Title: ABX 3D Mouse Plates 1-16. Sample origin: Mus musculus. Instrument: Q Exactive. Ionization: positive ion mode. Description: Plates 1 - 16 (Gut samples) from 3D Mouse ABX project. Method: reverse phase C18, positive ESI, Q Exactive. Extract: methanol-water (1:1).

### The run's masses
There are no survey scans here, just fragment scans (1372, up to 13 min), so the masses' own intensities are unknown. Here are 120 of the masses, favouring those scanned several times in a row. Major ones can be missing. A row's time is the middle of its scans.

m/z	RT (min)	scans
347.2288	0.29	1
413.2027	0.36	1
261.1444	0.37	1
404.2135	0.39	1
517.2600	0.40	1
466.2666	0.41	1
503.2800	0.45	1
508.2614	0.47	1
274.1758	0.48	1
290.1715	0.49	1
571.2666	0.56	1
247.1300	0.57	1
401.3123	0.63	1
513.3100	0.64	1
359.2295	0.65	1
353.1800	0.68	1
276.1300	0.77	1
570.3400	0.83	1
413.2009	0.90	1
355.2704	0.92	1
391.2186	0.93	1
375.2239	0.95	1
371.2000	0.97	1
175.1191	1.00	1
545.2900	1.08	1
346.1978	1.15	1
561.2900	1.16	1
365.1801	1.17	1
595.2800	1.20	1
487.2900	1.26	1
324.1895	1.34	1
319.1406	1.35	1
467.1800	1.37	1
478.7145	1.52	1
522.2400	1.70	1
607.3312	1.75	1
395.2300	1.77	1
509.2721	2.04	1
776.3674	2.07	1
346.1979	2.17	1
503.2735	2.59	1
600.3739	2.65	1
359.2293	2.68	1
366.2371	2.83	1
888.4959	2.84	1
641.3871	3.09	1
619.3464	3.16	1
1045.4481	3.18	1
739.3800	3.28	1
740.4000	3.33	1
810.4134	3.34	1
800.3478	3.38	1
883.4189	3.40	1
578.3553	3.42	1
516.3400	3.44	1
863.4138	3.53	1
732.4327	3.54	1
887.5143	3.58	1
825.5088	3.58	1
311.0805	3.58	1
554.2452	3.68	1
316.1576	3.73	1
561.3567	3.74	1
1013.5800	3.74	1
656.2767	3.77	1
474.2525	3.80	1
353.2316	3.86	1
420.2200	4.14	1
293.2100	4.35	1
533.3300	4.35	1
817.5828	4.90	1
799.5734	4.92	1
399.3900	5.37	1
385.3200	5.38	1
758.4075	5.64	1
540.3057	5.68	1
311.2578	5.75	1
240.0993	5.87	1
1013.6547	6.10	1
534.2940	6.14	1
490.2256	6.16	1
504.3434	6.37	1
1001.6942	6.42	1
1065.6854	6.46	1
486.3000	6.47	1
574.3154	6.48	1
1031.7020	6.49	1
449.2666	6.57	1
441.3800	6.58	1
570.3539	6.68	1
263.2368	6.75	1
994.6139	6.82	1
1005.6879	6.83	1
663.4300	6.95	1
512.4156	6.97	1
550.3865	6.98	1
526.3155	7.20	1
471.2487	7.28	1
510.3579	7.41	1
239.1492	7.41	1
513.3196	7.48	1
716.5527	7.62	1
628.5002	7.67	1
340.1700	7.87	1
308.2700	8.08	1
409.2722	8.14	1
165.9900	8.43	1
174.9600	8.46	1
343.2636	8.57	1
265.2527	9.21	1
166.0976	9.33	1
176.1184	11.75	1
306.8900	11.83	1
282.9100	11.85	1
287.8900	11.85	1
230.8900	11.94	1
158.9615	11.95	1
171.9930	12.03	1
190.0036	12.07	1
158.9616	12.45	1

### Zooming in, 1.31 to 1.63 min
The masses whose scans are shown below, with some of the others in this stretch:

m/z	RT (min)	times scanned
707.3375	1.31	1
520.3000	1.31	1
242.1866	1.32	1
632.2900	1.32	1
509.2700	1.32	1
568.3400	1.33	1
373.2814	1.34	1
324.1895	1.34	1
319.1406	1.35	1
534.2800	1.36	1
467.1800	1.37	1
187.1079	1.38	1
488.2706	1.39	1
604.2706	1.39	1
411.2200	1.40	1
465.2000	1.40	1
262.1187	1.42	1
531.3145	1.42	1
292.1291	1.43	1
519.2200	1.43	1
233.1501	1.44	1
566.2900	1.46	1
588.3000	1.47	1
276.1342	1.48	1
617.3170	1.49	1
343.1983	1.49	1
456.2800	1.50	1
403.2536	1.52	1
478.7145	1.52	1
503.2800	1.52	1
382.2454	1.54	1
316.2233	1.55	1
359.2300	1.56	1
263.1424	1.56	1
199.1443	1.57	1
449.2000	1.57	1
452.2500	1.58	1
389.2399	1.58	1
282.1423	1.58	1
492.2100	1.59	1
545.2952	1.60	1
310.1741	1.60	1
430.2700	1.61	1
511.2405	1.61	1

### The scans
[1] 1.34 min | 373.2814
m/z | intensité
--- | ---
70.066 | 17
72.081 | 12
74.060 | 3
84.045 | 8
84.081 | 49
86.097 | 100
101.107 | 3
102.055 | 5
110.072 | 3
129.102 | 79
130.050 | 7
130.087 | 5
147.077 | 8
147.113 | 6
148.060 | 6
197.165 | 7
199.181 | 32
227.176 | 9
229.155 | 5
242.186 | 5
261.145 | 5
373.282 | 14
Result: Tentatively Lys-Ile-Leu, CCC(C)C(NC(=O)C(N)CCCCN)C(=O)NC(CC(C)C)C(=O)O or a related isomer (C18H36N4O4, [M+H]+). Estimated probability 0.52. Class: Polypeptides.
Peak formulas, by exact mass:
  70.066 C4H8N+
  72.081 C4H10N+
  84.045 C4H6NO+
  84.081 C5H10N+
  86.097 C5H12N+
  102.055 C4H8NO2+
  130.050 C5H8NO3+
  130.087 C6H12NO2+
  147.077 C5H11N2O3+
  147.113 C6H15N2O2+
  148.060 C5H10NO4+
  197.165 C11H21N2O+
  199.181 C11H23N2O+
  227.176 C12H23N2O2+
  229.155 C11H21N2O3+
  242.186 C12H24N3O2+
  373.282 precursor

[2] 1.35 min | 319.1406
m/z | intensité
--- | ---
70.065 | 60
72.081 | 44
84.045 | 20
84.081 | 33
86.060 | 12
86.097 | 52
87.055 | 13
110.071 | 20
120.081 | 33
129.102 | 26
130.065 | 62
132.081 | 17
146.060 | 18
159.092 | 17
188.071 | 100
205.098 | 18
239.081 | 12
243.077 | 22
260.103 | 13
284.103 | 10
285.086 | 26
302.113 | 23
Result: [M+H]+ of C15H18N4O4; probably Asn-Trp, NC(=O)CC(N)C(=O)NC(Cc1c[nH]c2ccccc12)C(=O)O or a near isomer. Estimated probability 0.73. Class: Carboxylic acids and derivatives.
Peak formulas, by exact mass:
  70.065 C4H8N+
  72.081 C4H10N+
  84.045 C4H6NO+
  84.081 C5H10N+
  86.060 C4H8NO+
  86.097 C5H12N+
  87.055 C3H7N2O+
  110.071 C5H8N3+
  120.081 C8H10N+
  130.065 C9H8N+
  132.081 C9H10N+
  146.060 C9H8NO+
  159.092 C10H11N2+
  188.071 C11H10NO2+
  205.098 C11H13N2O2+
  239.081 C14H11N2O2+
  243.077 C13H11N2O3+ loss of C2H8N2O
  260.103 C13H14N3O3+ loss of C2H5NO
  284.103 C15H14N3O3+ loss of H2O + NH3
  302.113 C15H16N3O4+ loss of NH3

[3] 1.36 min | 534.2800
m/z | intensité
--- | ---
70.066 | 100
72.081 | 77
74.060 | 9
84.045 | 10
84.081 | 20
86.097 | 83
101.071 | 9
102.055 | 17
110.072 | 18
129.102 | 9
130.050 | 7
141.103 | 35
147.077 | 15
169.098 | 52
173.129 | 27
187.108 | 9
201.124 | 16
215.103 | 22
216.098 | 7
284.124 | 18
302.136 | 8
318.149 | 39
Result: By mass alone: 169.098 C8H13N2O2+, 141.103 C7H13N2O+, 130.050 C5H8NO3+, 102.055 C4H8NO2+, 101.071 C4H9N2O+, 86.097 C5H12N+, 84.081 C5H10N+, 84.045 C4H6NO+, 74.060 C3H8NO+, 72.081 C4H10N+, 70.066 C4H8N+.

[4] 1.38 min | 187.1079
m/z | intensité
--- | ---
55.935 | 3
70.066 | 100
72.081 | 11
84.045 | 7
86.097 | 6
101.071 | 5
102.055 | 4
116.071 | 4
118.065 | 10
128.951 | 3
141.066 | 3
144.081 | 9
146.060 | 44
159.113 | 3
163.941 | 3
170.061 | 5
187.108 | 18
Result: Tentatively H-pro-ala-oh, CC(NC(=O)C1CCCN1)C(=O)O or a related isomer (C8H14N2O3, [M+H]+). Estimated probability 0.62. Class: Carboxylic acids and derivatives.
Peak formulas, by exact mass:
  70.066 C4H8N+
  72.081 C4H10N+
  84.045 C4H6NO+
  86.097 C5H12N+
  101.071 C4H9N2O+ loss of C4H6O2
  187.108 precursor

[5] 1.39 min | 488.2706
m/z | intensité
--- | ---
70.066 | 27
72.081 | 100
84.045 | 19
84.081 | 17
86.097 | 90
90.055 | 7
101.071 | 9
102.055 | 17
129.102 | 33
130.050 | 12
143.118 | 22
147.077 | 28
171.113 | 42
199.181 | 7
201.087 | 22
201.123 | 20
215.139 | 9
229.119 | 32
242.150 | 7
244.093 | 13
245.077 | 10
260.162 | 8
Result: Ion formula probably C21H38N5O8+. Estimated probability 0.68.
Peak formulas, by exact mass:
  70.066 C4H8N+
  72.081 C4H10N+
  84.045 C4H6NO+
  84.081 C5H10N+
  86.097 C5H12N+
  90.055 C3H8NO2+
  101.071 C4H9N2O+
  102.055 C4H8NO2+
  130.050 C5H8NO3+
  143.118 C7H15N2O+
  147.077 C5H11N2O3+
  171.113 C8H15N2O2+
  199.181 C11H23N2O+
  201.087 C8H13N2O4+
  201.123 C9H17N2O3+
  215.139 C10H19N2O3+
  229.119 C10H17N2O4+
  242.150 C11H20N3O3+
  244.093 C9H14N3O5+
  245.077 C9H13N2O6+
  260.162 C11H22N3O4+

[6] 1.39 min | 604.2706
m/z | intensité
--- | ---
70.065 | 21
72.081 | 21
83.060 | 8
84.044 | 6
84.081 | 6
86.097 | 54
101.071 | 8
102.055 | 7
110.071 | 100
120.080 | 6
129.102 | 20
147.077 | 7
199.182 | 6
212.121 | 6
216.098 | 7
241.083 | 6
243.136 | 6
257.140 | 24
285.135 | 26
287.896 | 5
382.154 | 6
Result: Ion formula probably C27H38N7O9+. Estimated probability 0.67.
Peak formulas, by exact mass:
  70.065 C4H8N+
  72.081 C4H10N+
  83.060 C4H7N2+
  84.044 C4H6NO+
  84.081 C5H10N+
  86.097 C5H12N+
  101.071 C4H9N2O+
  102.055 C4H8NO2+
  110.071 C5H8N3+
  120.080 C8H10N+
  147.077 C5H11N2O3+
  216.098 C8H14N3O4+
  241.083 C11H9N6O+
  243.136 C12H15N6+
  257.140 C14H17N4O+
  285.135 C15H17N4O2+
  382.154 C24H20N3O2+

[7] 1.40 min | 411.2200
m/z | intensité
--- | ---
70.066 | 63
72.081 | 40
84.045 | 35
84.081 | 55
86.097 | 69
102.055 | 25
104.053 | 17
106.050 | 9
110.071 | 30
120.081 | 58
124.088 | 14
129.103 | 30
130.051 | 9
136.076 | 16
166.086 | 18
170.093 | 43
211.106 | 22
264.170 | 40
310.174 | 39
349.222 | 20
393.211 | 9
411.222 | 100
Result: Ion C17H32N4NaO6+, likely [M+Na]+ of C17H32N4O6; structure open. Estimated probability 0.87.
Peak formulas, by exact mass:
  70.066 C4H8N+
  72.081 C4H10N+
  84.045 C4H6NO+
  84.081 C5H10N+
  86.097 C5H12N+
  102.055 C4H8NO2+
  106.050 C3H8NO3+
  110.071 C5H8N3+
  120.081 C8H10N+
  124.088 C6H10N3+
  130.051 C5H8NO3+
  136.076 C8H10NO+
  166.086 C9H12NO2+
  170.093 C7H12N3O2+
  211.106 C8H16N2NaO3+
  264.170 C12H23N3NaO2+
  310.174 C13H25N3NaO4+
  349.222 C16H30N4NaO3+ loss of CH2O3
  393.211 C17H30N4NaO5+ loss of H2O
  411.222 precursor

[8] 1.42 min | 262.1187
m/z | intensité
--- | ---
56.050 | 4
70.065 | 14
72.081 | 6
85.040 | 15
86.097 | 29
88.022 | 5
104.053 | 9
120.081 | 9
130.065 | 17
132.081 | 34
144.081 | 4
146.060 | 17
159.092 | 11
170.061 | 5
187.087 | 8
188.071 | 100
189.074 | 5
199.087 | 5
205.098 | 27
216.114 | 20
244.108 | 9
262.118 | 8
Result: [M+H]+ of C13H15N3O3; probably Glycyl-tryptophan, NCC(=O)NC(Cc1c[nH]c2ccccc12)C(=O)O or a near isomer. Estimated probability 0.74. Class: Carboxylic acids and derivatives.
Peak formulas, by exact mass:
  56.050 C3H6N+
  70.065 C4H8N+
  72.081 C4H10N+
  85.040 C3H5N2O+
  86.097 C5H12N+
  120.081 C8H10N+
  130.065 C9H8N+
  132.081 C9H10N+
  144.081 C10H10N+
  146.060 C9H8NO+
  159.092 C10H11N2+
  170.061 C11H8NO+ loss of C2H8N2O2
  187.087 C11H11N2O+ loss of C2H5NO2
  188.071 C11H10NO2+ loss of C2H6N2O
  199.087 C12H11N2O+ loss of CH5NO2
  205.098 C11H13N2O2+ loss of C2H3NO
  216.114 C12H14N3O+ loss of CH2O2
  244.108 C13H14N3O2+ loss of H2O
  262.118 precursor

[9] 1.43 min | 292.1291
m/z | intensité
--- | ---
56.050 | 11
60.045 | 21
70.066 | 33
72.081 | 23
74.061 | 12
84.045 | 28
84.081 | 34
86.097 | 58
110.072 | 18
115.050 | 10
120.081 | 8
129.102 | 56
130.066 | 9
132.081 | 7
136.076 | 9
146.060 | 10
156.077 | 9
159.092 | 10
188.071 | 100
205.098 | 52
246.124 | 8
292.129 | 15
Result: [M+H]+ of C14H17N3O4; probably NC(CO)C(=O)NC(Cc1c[nH]c2ccccc12)C(=O)O or a near isomer. Estimated probability 0.72. Class: Carboxylic acids and derivatives.
Peak formulas, by exact mass:
  56.050 C3H6N+
  60.045 C2H6NO+
  70.066 C4H8N+
  72.081 C4H10N+
  74.061 C3H8NO+
  84.045 C4H6NO+
  84.081 C5H10N+
  86.097 C5H12N+
  110.072 C5H8N3+
  115.050 C4H7N2O2+
  120.081 C8H10N+
  130.066 C9H8N+
  132.081 C9H10N+
  136.076 C8H10NO+
  146.060 C9H8NO+
  156.077 C6H10N3O2+
  159.092 C10H11N2+
  188.071 C11H10NO2+
  205.098 C11H13N2O2+ loss of C3H5NO2
  246.124 C13H16N3O2+ loss of CH2O2
  292.129 precursor

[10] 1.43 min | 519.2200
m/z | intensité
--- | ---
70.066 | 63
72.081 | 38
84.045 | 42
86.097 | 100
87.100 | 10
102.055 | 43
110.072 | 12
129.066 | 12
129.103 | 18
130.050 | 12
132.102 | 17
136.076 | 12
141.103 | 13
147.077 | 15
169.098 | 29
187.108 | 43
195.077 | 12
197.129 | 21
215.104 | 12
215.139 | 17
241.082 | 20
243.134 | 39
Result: Ion formula probably C23H31N6O8+. Another ion of the same compound would help confirm this. Estimated probability 0.70.
Peak formulas, by exact mass:
  70.066 C4H8N+
  72.081 C4H10N+
  84.045 C4H6NO+
  86.097 C5H12N+
  102.055 C4H8NO2+
  110.072 C5H8N3+
  129.066 C5H9N2O2+
  130.050 C5H8NO3+
  132.102 C6H14NO2+
  136.076 C8H10NO+
  141.103 C7H13N2O+
  147.077 C5H11N2O3+
  169.098 C8H13N2O2+
  187.108 C8H15N2O3+
  195.077 C9H11N2O3+
  197.129 C10H17N2O2+
  215.139 C10H19N2O3+
  241.082 C10H13N2O5+
  243.134 C11H19N2O4+

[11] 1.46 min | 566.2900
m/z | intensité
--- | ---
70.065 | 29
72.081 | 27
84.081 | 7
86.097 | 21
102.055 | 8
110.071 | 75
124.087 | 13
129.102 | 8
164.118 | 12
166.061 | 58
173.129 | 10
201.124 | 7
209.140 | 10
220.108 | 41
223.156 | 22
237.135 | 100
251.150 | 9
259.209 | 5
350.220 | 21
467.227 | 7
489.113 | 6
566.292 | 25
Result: By mass alone: 164.118 C9H14N3+, 124.087 C6H10N3+, 110.071 C5H8N3+, 102.055 C4H8NO2+, 86.097 C5H12N+, 84.081 C5H10N+, 72.081 C4H10N+, 70.065 C4H8N+.

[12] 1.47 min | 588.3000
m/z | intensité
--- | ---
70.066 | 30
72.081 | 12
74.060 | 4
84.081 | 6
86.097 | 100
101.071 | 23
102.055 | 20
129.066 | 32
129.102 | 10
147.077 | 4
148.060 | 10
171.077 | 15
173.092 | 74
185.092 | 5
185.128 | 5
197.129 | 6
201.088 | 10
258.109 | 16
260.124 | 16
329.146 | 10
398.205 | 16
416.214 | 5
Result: By mass alone: 173.092 C7H13N2O3+, 171.077 C7H11N2O3+, 129.066 C5H9N2O2+, 102.055 C4H8NO2+, 101.071 C4H9N2O+, 86.097 C5H12N+, 84.081 C5H10N+, 72.081 C4H10N+, 70.066 C4H8N+.

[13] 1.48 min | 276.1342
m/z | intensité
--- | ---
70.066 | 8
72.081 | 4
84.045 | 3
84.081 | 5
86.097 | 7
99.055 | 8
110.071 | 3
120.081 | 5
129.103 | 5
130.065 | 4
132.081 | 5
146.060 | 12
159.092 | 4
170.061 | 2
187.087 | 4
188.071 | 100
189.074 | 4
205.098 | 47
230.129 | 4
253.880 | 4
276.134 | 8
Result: [M+H]+ of C14H17N3O3; probably Alanyl-tryptophan, CC(N)C(=O)NC(Cc1c[nH]c2ccccc12)C(=O)O or a near isomer. Estimated probability 0.73. Class: Carboxylic acids and derivatives.
Peak formulas, by exact mass:
  70.066 C4H8N+
  72.081 C4H10N+
  84.081 C5H10N+
  86.097 C5H12N+
  99.055 C4H7N2O+
  120.081 C8H10N+
  132.081 C9H10N+
  146.060 C9H8NO+
  159.092 C10H11N2+
  187.087 C11H11N2O+ loss of C3H7NO2
  188.071 C11H10NO2+ loss of C3H8N2O
  205.098 C11H13N2O2+ loss of C3H5NO
  276.134 precursor

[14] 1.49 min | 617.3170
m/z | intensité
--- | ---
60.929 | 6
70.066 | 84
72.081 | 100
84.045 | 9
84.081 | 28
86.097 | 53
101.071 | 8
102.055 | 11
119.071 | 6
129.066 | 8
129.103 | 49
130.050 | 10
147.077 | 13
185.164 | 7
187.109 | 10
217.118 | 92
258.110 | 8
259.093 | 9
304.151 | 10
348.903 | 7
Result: By mass alone: 147.077 C5H11N2O3+, 130.050 C5H8NO3+, 129.066 C5H9N2O2+, 119.071 C5H11O3+, 102.055 C4H8NO2+, 101.071 C4H9N2O+, 86.097 C5H12N+, 84.081 C5H10N+, 84.045 C4H6NO+, 72.081 C4H10N+, 70.066 C4H8N+.

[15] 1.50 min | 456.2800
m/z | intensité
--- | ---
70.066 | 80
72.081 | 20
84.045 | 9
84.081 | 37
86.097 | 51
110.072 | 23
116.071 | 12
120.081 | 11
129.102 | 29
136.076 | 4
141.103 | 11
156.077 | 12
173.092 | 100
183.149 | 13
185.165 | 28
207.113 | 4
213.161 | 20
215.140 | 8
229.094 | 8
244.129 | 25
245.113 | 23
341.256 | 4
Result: Ion formula probably C21H38N5O6+. Estimated probability 0.65.
Peak formulas, by exact mass:
  70.066 C4H8N+
  72.081 C4H10N+
  84.045 C4H6NO+
  84.081 C5H10N+
  86.097 C5H12N+
  110.072 C5H8N3+
  116.071 C5H10NO2+
  120.081 C8H10N+
  136.076 C8H10NO+
  141.103 C7H13N2O+
  156.077 C6H10N3O2+
  173.092 C7H13N2O3+
  183.149 C10H19N2O+
  185.165 C10H21N2O+
  207.113 C11H15N2O2+
  213.161 C11H21N2O2+
  215.140 C10H19N2O3+
  229.094 C8H13N4O4+
  244.129 C10H18N3O4+
  245.113 C10H17N2O5+

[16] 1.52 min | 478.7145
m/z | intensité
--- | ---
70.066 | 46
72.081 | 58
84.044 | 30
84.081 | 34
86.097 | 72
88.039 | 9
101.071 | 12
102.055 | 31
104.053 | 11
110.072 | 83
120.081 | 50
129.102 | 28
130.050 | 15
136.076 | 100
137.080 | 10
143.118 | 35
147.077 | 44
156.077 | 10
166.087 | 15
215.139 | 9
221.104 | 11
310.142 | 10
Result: By mass alone: 147.077 C5H11N2O3+, 143.118 C7H15N2O+, 136.076 C8H10NO+, 130.050 C5H8NO3+, 120.081 C8H10N+, 110.072 C5H8N3+, 102.055 C4H8NO2+, 101.071 C4H9N2O+, 88.039 C3H6NO2+, 86.097 C5H12N+, 84.081 C5H10N+, 84.044 C4H6NO+, 72.081 C4H10N+, 70.066 C4H8N+.

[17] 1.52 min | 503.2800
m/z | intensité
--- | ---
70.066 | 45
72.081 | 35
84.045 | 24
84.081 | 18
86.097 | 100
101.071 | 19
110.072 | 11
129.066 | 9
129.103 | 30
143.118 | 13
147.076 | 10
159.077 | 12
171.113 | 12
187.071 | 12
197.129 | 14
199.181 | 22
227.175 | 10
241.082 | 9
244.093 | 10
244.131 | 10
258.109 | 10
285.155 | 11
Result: By mass alone: 159.077 C6H11N2O3+, 147.076 C5H11N2O3+, 143.118 C7H15N2O+, 129.066 C5H9N2O2+, 101.071 C4H9N2O+, 86.097 C5H12N+, 84.081 C5H10N+, 84.045 C4H6NO+, 72.081 C4H10N+, 70.066 C4H8N+.

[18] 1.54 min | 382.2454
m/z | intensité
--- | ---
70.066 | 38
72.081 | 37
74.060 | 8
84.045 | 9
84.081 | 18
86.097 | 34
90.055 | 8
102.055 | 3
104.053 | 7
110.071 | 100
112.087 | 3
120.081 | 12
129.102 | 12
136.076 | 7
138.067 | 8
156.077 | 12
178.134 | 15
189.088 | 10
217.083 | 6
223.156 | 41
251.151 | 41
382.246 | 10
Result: Tentatively CCC(C)C(NC(=O)C(Cc1cnc[nH]1)NC(=O)C(N)CC(C)C)C(=O)O or a related isomer (C18H31N5O4, [M+H]+). Estimated probability 0.52. Class: Polypeptides.
Peak formulas, by exact mass:
  70.066 C4H8N+
  72.081 C4H10N+
  74.060 C3H8NO+
  84.045 C4H6NO+
  84.081 C5H10N+
  86.097 C5H12N+
  90.055 C3H8NO2+
  110.071 C5H8N3+
  120.081 C8H10N+
  136.076 C8H10NO+
  138.067 C6H8N3O+
  156.077 C6H10N3O2+
  178.134 C10H16N3+
  189.088 C7H13N2O4+
  223.156 C11H19N4O+
  251.151 C12H19N4O2+
  382.246 precursor

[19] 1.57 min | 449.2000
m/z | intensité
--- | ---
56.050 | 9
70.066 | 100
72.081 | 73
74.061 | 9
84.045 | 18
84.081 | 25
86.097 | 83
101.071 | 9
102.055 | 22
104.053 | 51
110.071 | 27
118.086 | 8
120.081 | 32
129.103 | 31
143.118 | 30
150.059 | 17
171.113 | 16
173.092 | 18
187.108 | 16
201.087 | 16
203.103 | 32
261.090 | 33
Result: Ion C19H30N4NaO7+, likely [M+Na]+ of C19H30N4O7; structure open. A better scan would help confirm this. Estimated probability 0.81.
Peak formulas, by exact mass:
  56.050 C3H6N+
  70.066 C4H8N+
  72.081 C4H10N+
  74.061 C3H8NO+
  84.045 C4H6NO+
  84.081 C5H10N+
  86.097 C5H12N+
  101.071 C4H9N2O+
  102.055 C4H8NO2+
  110.071 C5H8N3+
  118.086 C5H12NO2+
  120.081 C8H10N+
  143.118 C7H15N2O+
  171.113 C8H15N2O2+
  173.092 C7H13N2O3+
  187.108 C8H15N2O3+
  201.087 C8H13N2O4+
  203.103 C8H15N2O4+

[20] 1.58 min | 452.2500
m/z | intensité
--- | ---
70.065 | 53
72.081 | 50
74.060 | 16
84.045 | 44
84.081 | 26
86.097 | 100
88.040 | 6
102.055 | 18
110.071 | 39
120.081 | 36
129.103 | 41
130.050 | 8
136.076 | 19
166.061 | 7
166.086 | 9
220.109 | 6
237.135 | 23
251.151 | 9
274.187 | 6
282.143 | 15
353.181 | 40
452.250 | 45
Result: Ion formula probably C19H35N5NaO6+. Another ion of the same compound would help confirm this. Estimated probability 0.65.
Peak formulas, by exact mass:
  70.065 C4H8N+
  72.081 C4H10N+
  74.060 C3H8NO+
  84.045 C4H6NO+
  84.081 C5H10N+
  86.097 C5H12N+
  88.040 C3H6NO2+
  102.055 C4H8NO2+
  110.071 C5H8N3+
  120.081 C8H10N+
  130.050 C5H8NO3+
  136.076 C8H10NO+
  166.061 C7H8N3O2+
  166.086 C9H12NO2+
  220.109 C11H14N3O2+
  237.135 C11H17N4O2+
  251.151 C12H19N4O2+
  274.187 C11H24N5O3+
  282.143 C11H21N3NaO4+
  452.250 precursor

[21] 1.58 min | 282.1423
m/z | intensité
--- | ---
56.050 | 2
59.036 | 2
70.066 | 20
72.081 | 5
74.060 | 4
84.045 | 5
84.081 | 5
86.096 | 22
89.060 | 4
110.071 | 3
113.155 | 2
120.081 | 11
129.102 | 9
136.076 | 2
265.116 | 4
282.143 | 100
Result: Ion C11H21N3NaO4+, likely [M+Na]+ of C11H21N3O4; structure open. Estimated probability 0.84. Class: Carboxylic acids and derivatives. Another ion of the same compound would help confirm this.
Peak formulas, by exact mass:
  56.050 C3H6N+
  70.066 C4H8N+
  72.081 C4H10N+
  74.060 C3H8NO+
  84.045 C4H6NO+
  84.081 C5H10N+
  86.096 C5H12N+
  89.060 C4H9O2+
  110.071 C5H8N3+
  120.081 C8H10N+
  136.076 C8H10NO+
  265.116 C11H18N2NaO4+ loss of NH3
  282.143 precursor

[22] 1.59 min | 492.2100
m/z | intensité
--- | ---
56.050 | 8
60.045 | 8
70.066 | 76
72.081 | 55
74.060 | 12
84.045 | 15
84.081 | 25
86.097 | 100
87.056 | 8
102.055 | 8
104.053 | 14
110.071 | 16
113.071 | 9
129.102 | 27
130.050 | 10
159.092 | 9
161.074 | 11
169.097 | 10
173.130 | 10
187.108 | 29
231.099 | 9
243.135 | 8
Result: By mass alone: 169.097 C8H13N2O2+, 159.092 C10H11N2+, 130.050 C5H8NO3+, 113.071 C5H9N2O+, 110.071 C5H8N3+, 102.055 C4H8NO2+, 87.056 C3H7N2O+, 86.097 C5H12N+, 84.081 C5H10N+, 84.045 C4H6NO+, 74.060 C3H8NO+, 72.081 C4H10N+, 70.066 C4H8N+, 60.045 C2H6NO+, 56.050 C3H6N+.

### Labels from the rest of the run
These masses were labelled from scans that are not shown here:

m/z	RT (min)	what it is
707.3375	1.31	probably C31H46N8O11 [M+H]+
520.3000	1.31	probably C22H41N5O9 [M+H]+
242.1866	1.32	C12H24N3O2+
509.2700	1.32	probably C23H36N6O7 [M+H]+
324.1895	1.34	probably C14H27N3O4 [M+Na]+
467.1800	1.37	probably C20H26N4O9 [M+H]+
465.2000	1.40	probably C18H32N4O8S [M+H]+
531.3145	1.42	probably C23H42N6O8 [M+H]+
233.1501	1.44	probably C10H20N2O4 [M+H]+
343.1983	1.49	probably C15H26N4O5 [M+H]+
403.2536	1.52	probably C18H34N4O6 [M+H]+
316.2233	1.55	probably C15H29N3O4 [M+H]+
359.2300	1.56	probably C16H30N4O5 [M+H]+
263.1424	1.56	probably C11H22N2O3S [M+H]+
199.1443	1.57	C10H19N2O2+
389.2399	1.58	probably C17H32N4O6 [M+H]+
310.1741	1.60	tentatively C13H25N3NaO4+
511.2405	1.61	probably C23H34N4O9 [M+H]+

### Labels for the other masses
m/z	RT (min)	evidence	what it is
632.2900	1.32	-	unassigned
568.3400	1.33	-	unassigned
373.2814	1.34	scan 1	tentatively Lys-Ile-Leu or an isomer, C18H36N4O4 [M+H]+
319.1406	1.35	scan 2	likely Asn-Trp or an isomer, C15H18N4O4 [M+H]+
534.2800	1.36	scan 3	unassigned
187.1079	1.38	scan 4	tentatively H-pro-ala-oh or an isomer, C8H14N2O3 [M+H]+
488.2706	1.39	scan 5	tentatively C21H38N5O8+
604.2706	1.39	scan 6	tentatively C27H38N7O9+
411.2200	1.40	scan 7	probably C17H32N4O6 [M+Na]+
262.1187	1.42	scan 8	likely Glycyl-tryptophan or an isomer, C13H15N3O3 [M+H]+
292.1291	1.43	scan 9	likely NC(CO)C(=O)NC(Cc1c[nH]c2ccccc12)C(=O)O or an isomer, C14H17N3O4 [M+H]+
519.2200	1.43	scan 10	tentatively C23H31N6O8+
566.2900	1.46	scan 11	unassigned
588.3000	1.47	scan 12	unassigned
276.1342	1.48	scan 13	likely Alanyl-tryptophan or an isomer, C14H17N3O3 [M+H]+
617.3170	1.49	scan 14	unassigned
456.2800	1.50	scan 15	tentatively C21H38N5O6+
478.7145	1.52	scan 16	unassigned
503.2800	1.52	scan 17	unassigned
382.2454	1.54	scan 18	tentatively CCC(C)C(NC(=O)C(Cc1cnc[nH]1)NC(=O)C(N)CC(C)C)C(=O)O or an isomer, C18H31N5O4 [M+H]+
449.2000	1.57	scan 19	probably C19H30N4O7 [M+Na]+
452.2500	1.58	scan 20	tentatively C19H35N5NaO6+
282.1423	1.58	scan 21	probably C11H21N3O4 [M+Na]+
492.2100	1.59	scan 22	unassigned
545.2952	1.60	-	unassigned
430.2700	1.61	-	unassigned